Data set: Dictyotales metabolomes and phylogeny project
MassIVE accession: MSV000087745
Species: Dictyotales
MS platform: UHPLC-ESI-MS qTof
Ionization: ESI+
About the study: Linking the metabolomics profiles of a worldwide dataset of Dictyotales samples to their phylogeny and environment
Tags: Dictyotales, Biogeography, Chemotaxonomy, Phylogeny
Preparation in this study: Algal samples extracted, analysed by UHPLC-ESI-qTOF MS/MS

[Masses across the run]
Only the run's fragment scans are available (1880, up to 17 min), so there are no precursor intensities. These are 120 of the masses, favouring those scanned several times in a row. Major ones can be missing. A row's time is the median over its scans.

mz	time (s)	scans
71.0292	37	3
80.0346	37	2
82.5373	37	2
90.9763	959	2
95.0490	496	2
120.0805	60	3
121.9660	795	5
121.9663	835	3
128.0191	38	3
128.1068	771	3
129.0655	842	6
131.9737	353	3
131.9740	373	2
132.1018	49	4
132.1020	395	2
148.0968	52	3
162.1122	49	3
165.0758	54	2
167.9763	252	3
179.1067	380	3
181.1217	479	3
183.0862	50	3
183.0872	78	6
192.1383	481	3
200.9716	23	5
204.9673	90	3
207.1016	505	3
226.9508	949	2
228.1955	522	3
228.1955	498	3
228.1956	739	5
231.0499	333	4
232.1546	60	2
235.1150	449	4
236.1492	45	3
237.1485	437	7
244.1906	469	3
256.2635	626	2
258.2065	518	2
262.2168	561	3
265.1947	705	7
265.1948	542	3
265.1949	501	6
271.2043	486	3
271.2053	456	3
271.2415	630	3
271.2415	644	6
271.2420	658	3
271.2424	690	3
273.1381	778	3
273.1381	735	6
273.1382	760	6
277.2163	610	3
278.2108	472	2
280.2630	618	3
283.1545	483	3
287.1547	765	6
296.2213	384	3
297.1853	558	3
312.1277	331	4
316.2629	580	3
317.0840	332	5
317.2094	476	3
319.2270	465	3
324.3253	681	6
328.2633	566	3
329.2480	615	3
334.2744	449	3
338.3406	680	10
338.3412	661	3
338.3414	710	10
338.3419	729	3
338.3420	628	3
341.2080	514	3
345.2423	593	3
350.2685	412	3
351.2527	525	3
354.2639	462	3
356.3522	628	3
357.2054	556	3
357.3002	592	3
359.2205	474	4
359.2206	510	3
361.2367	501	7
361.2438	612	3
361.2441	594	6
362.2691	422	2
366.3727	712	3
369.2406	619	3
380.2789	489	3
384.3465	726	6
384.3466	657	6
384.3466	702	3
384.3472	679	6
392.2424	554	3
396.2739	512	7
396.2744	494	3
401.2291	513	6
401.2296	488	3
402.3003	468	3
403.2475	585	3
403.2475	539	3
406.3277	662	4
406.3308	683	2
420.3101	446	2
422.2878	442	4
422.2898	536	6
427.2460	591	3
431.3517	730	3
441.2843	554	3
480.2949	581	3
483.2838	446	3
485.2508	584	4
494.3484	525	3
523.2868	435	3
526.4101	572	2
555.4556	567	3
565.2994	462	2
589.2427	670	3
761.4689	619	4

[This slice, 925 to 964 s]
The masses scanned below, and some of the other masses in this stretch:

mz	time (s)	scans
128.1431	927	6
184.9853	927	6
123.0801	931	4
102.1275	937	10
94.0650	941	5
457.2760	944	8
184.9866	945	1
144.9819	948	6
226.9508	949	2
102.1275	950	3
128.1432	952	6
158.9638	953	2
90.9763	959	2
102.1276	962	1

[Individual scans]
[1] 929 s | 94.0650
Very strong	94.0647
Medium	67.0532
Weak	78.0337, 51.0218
Likely formula C6H7N ([M+H]+, ion C6H8N+).
Peaks:
51.0218 = C4H3+ (C2H5N lost)
67.0532 = C5H7+ (HCN lost)
78.0337 = C5H4N+ (CH4 lost)
94.0647 = C6H8N+ (precursor)
Structure candidates for C6H7N [M+H]+, most likely first:
2-Methylpyridine, Cc1ccccn1: 34%
Aniline, Nc1ccccc1: 14%
4-Methylpyridine, Cc1ccncc1: 13%
3-Methylpyridine, Cc1cccnc1: 12%
1-methylcyclobut-2-ene-1-carbonitrile, CC1(C#N)C=CC1: 11%
something else: 16%

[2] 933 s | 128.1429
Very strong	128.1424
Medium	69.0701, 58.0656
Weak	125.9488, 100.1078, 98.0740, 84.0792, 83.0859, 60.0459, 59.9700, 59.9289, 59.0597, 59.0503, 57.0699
Likely formula C8H17N ([M+H]+, ion C8H18N+).

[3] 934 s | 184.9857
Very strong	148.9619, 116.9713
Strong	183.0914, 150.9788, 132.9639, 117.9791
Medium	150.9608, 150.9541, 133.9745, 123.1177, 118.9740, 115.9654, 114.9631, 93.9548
Reads as inorganic or metal-containing ion. A better scan would help confirm this.

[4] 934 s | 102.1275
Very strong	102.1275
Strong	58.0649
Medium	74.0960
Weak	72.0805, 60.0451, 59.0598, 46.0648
[M+H]+ of C6H15N, probably Triethylamine, CCN(CC)CC. Class: Organonitrogen compounds.
Peaks:
46.0648 = C2H8N+ (C4H8 lost)
58.0649 = C3H8N+ (C3H8 lost)
72.0805 = C4H10N+ (C2H6 lost)
74.0960 = C4H12N+ (C2H4 lost)
102.1275 = C6H16N+ (precursor)
Structure candidates for C6H15N [M+H]+, most likely first:
Triethylamine, CCN(CC)CC: 82%
something else: 18%

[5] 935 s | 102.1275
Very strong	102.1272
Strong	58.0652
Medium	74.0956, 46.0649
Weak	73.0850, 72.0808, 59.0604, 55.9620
[M+H]+ of C6H15N, probably Triethylamine, CCN(CC)CC.
Peaks:
46.0649 = C2H8N+ (C4H8 lost)
58.0652 = C3H8N+ (C3H8 lost)
72.0808 = C4H10N+ (C2H6 lost)
74.0956 = C4H12N+ (C2H4 lost)
102.1272 = C6H16N+ (precursor)
Structure candidates for C6H15N [M+H]+, most likely first:
Triethylamine, CCN(CC)CC: 82%
something else: 18%

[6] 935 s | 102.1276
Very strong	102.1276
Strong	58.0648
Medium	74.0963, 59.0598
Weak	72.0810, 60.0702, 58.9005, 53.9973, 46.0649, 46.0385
[M+H]+ of C6H15N, probably Triethylamine, CCN(CC)CC.
Peaks:
46.0649 = C2H8N+ (C4H8 lost)
58.0648 = C3H8N+ (C3H8 lost)
72.0810 = C4H10N+ (C2H6 lost)
74.0963 = C4H12N+ (C2H4 lost)
102.1276 = C6H16N+ (precursor)
Structure candidates for C6H15N [M+H]+, most likely first:
Triethylamine, CCN(CC)CC: 82%
something else: 18%

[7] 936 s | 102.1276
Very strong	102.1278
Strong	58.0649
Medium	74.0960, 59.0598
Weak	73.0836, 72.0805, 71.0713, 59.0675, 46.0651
[M+H]+ of C6H15N, probably Triethylamine, CCN(CC)CC.
Peaks:
46.0651 = C2H8N+ (C4H8 lost)
58.0649 = C3H8N+ (C3H8 lost)
72.0805 = C4H10N+ (C2H6 lost)
74.0960 = C4H12N+ (C2H4 lost)
102.1278 = C6H16N+ (precursor)
Structure candidates for C6H15N [M+H]+, most likely first:
Triethylamine, CCN(CC)CC: 82%
something else: 18%

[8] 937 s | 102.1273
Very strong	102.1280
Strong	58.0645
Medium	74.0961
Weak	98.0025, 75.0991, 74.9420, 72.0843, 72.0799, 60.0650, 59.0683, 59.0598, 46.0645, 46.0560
[M+H]+ of C6H15N, probably Triethylamine, CCN(CC)CC.
Peaks:
46.0645 = C2H8N+ (C4H8 lost)
58.0645 = C3H8N+ (C3H8 lost)
72.0799 = C4H10N+ (C2H6 lost)
74.0961 = C4H12N+ (C2H4 lost)
102.1280 = C6H16N+ (precursor)
Structure candidates for C6H15N [M+H]+, most likely first:
Triethylamine, CCN(CC)CC: 82%
something else: 18%

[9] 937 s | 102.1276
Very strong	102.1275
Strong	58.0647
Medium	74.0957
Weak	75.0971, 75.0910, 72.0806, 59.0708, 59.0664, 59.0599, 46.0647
[M+H]+ of C6H15N, probably Triethylamine, CCN(CC)CC.
Peaks:
46.0647 = C2H8N+ (C4H8 lost)
58.0647 = C3H8N+ (C3H8 lost)
72.0806 = C4H10N+ (C2H6 lost)
74.0957 = C4H12N+ (C2H4 lost)
102.1275 = C6H16N+ (precursor)
Structure candidates for C6H15N [M+H]+, most likely first:
Triethylamine, CCN(CC)CC: 82%
something else: 18%

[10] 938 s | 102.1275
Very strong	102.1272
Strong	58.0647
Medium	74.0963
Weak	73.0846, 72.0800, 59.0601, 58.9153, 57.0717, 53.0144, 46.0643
[M+H]+ of C6H15N, probably Triethylamine, CCN(CC)CC.
Peaks:
46.0643 = C2H8N+ (C4H8 lost)
58.0647 = C3H8N+ (C3H8 lost)
72.0800 = C4H10N+ (C2H6 lost)
74.0963 = C4H12N+ (C2H4 lost)
102.1272 = C6H16N+ (precursor)
Structure candidates for C6H15N [M+H]+, most likely first:
Triethylamine, CCN(CC)CC: 82%
something else: 18%

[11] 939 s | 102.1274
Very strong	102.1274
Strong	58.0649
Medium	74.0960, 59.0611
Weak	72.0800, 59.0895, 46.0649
[M+H]+ of C6H15N, probably Triethylamine, CCN(CC)CC.
Peaks:
46.0649 = C2H8N+ (C4H8 lost)
58.0649 = C3H8N+ (C3H8 lost)
72.0800 = C4H10N+ (C2H6 lost)
74.0960 = C4H12N+ (C2H4 lost)
102.1274 = C6H16N+ (precursor)
Structure candidates for C6H15N [M+H]+, most likely first:
Triethylamine, CCN(CC)CC: 82%
something else: 18%

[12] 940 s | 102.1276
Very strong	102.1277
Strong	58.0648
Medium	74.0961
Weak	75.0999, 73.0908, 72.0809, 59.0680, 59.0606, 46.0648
[M+H]+ of C6H15N, probably Triethylamine, CCN(CC)CC.
Peaks:
46.0648 = C2H8N+ (C4H8 lost)
58.0648 = C3H8N+ (C3H8 lost)
72.0809 = C4H10N+ (C2H6 lost)
74.0961 = C4H12N+ (C2H4 lost)
102.1277 = C6H16N+ (precursor)
Structure candidates for C6H15N [M+H]+, most likely first:
Triethylamine, CCN(CC)CC: 82%
something else: 18%

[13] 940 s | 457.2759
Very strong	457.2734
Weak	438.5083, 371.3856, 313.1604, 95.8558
Ion formula probably C22H42NaO8+.

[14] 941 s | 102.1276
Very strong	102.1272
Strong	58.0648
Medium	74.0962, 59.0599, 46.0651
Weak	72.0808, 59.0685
[M+H]+ of C6H15N, probably Triethylamine, CCN(CC)CC.
Peaks:
46.0651 = C2H8N+ (C4H8 lost)
58.0648 = C3H8N+ (C3H8 lost)
72.0808 = C4H10N+ (C2H6 lost)
74.0962 = C4H12N+ (C2H4 lost)
102.1272 = C6H16N+ (precursor)
Structure candidates for C6H15N [M+H]+, most likely first:
Triethylamine, CCN(CC)CC: 82%
something else: 18%

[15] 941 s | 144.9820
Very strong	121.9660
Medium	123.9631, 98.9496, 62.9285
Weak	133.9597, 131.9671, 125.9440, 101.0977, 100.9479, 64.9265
Reads as inorganic or metal-containing ion.

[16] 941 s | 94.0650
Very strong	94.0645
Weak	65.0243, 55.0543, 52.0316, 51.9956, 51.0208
Composition C6H8N+; not identified further.

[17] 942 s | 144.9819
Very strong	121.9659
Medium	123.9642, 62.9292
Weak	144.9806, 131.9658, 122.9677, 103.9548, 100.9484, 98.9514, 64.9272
Reads as inorganic or metal-containing ion.

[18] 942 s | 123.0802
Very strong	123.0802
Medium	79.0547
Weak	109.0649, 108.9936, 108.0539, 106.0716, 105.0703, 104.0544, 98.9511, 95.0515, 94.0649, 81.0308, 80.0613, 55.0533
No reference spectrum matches. No confident formula. Neutral losses: H2O to 105.0703. Low-mass fragments fit 105.0703 C8H9+, 94.0649 C6H8N+, 79.0547 C6H7+, 55.0533 C4H7+.

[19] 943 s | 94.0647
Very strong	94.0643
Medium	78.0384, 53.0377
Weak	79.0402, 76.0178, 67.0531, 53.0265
Composition C6H8N+; not identified further.
Peaks:
53.0377 = C4H5+ (C2H3N lost)
67.0531 = C5H7+ (HCN lost)
94.0643 = C6H8N+ (precursor)

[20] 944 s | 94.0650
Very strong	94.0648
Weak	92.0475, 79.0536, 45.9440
Composition C6H8N+; not identified further.

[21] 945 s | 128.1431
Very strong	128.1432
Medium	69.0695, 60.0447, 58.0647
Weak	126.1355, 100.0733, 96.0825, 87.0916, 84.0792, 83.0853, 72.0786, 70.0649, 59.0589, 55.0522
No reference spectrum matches. No confident formula. Neutral losses: C2H7N to 83.0853, C3H9N to 69.0695. Low-mass fragments fit 83.0853 C6H11+, 70.0649 C4H8N+, 69.0695 C5H9+, 58.0647 C3H8N+. Possible markers: 70.0649 (proline immonium).

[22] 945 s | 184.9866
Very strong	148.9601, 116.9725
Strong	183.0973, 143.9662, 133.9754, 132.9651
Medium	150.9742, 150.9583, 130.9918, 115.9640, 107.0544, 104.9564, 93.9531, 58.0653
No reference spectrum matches. No confident formula.

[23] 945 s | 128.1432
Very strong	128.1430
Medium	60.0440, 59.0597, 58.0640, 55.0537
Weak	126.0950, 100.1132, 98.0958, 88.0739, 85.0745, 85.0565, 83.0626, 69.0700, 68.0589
Composition C8H18N+; not identified further. A better scan would help confirm this.

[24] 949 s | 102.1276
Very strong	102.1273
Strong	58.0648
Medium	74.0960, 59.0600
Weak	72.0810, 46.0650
[M+H]+ of C6H15N, probably Triethylamine, CCN(CC)CC. Class: Organonitrogen compounds.
Peaks:
46.0650 = C2H8N+ (C4H8 lost)
58.0648 = C3H8N+ (C3H8 lost)
72.0810 = C4H10N+ (C2H6 lost)
74.0960 = C4H12N+ (C2H4 lost)
102.1273 = C6H16N+ (precursor)
Structure candidates for C6H15N [M+H]+, most likely first:
Triethylamine, CCN(CC)CC: 82%
something else: 18%

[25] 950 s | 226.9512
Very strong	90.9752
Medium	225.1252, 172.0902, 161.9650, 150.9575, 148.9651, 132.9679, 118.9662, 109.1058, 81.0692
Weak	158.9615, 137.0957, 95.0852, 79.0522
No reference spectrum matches. No confident formula.

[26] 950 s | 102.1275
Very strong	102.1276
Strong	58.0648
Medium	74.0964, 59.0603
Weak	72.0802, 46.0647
[M+H]+ of C6H15N, probably Triethylamine, CCN(CC)CC.
Peaks:
46.0647 = C2H8N+ (C4H8 lost)
58.0648 = C3H8N+ (C3H8 lost)
72.0802 = C4H10N+ (C2H6 lost)
74.0964 = C4H12N+ (C2H4 lost)
102.1276 = C6H16N+ (precursor)
Structure candidates for C6H15N [M+H]+, most likely first:
Triethylamine, CCN(CC)CC: 82%
something else: 18%

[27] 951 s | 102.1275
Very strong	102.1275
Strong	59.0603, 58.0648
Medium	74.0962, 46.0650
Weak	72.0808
[M+H]+ of C6H15N, probably Triethylamine, CCN(CC)CC.
Peaks:
46.0650 = C2H8N+ (C4H8 lost)
58.0648 = C3H8N+ (C3H8 lost)
72.0808 = C4H10N+ (C2H6 lost)
74.0962 = C4H12N+ (C2H4 lost)
102.1275 = C6H16N+ (precursor)
Structure candidates for C6H15N [M+H]+, most likely first:
Triethylamine, CCN(CC)CC: 82%
something else: 18%

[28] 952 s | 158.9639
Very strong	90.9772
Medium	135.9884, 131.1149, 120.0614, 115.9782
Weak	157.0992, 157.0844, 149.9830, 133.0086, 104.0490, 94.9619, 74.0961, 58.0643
Reads as salt cluster ion. A better scan would help confirm this.

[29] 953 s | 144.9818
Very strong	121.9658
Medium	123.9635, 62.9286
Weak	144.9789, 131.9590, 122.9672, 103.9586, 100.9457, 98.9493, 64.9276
Reads as inorganic or metal-containing ion.

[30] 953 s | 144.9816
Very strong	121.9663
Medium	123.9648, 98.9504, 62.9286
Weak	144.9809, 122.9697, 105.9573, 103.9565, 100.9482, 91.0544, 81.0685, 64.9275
Reads as inorganic or metal-containing ion.

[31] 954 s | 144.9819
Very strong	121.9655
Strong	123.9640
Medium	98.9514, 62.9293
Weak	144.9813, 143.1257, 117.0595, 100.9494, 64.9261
Reads as inorganic or metal-containing ion.

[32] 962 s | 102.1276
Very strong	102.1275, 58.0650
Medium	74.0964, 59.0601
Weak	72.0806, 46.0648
[M+H]+ of C6H15N, probably Triethylamine, CCN(CC)CC.
Peaks:
46.0648 = C2H8N+ (C4H8 lost)
58.0650 = C3H8N+ (C3H8 lost)
72.0806 = C4H10N+ (C2H6 lost)
74.0964 = C4H12N+ (C2H4 lost)
102.1275 = C6H16N+ (precursor)
Structure candidates for C6H15N [M+H]+, most likely first:
Triethylamine, CCN(CC)CC: 82%
something else: 18%

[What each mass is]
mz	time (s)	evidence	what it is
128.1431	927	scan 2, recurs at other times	probably C8H17N [M+H]+ (perhaps background, or a peak's tail)
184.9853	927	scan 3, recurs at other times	probably an inorganic or metal-containing ion (perhaps background, or a peak's tail)
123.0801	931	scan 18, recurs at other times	unknown (perhaps background, or a peak's tail)
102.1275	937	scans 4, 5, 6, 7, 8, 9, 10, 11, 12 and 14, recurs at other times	likely Triethylamine, C6H15N [M+H]+, usually a lab contaminant (perhaps background, or a peak's tail)
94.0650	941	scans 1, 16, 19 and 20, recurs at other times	probably C6H7N [M+H]+ (perhaps background, or a peak's tail)
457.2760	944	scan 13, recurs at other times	tentatively C22H42NaO8+ (perhaps background, or a peak's tail)
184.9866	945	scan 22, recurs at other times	unknown (perhaps background, or a peak's tail)
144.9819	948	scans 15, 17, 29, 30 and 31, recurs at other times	probably an inorganic or metal-containing ion (perhaps background, or a peak's tail)
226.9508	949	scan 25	unknown
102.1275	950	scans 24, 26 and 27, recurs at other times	likely Triethylamine, C6H15N [M+H]+, usually a lab contaminant (perhaps background, or a peak's tail)
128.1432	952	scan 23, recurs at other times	probably C8H18N+ (perhaps background, or a peak's tail)
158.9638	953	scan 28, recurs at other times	probably a salt cluster ion (perhaps background, or a peak's tail)
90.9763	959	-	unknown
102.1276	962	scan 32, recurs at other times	likely Triethylamine, C6H15N [M+H]+, usually a lab contaminant (perhaps background, or a peak's tail)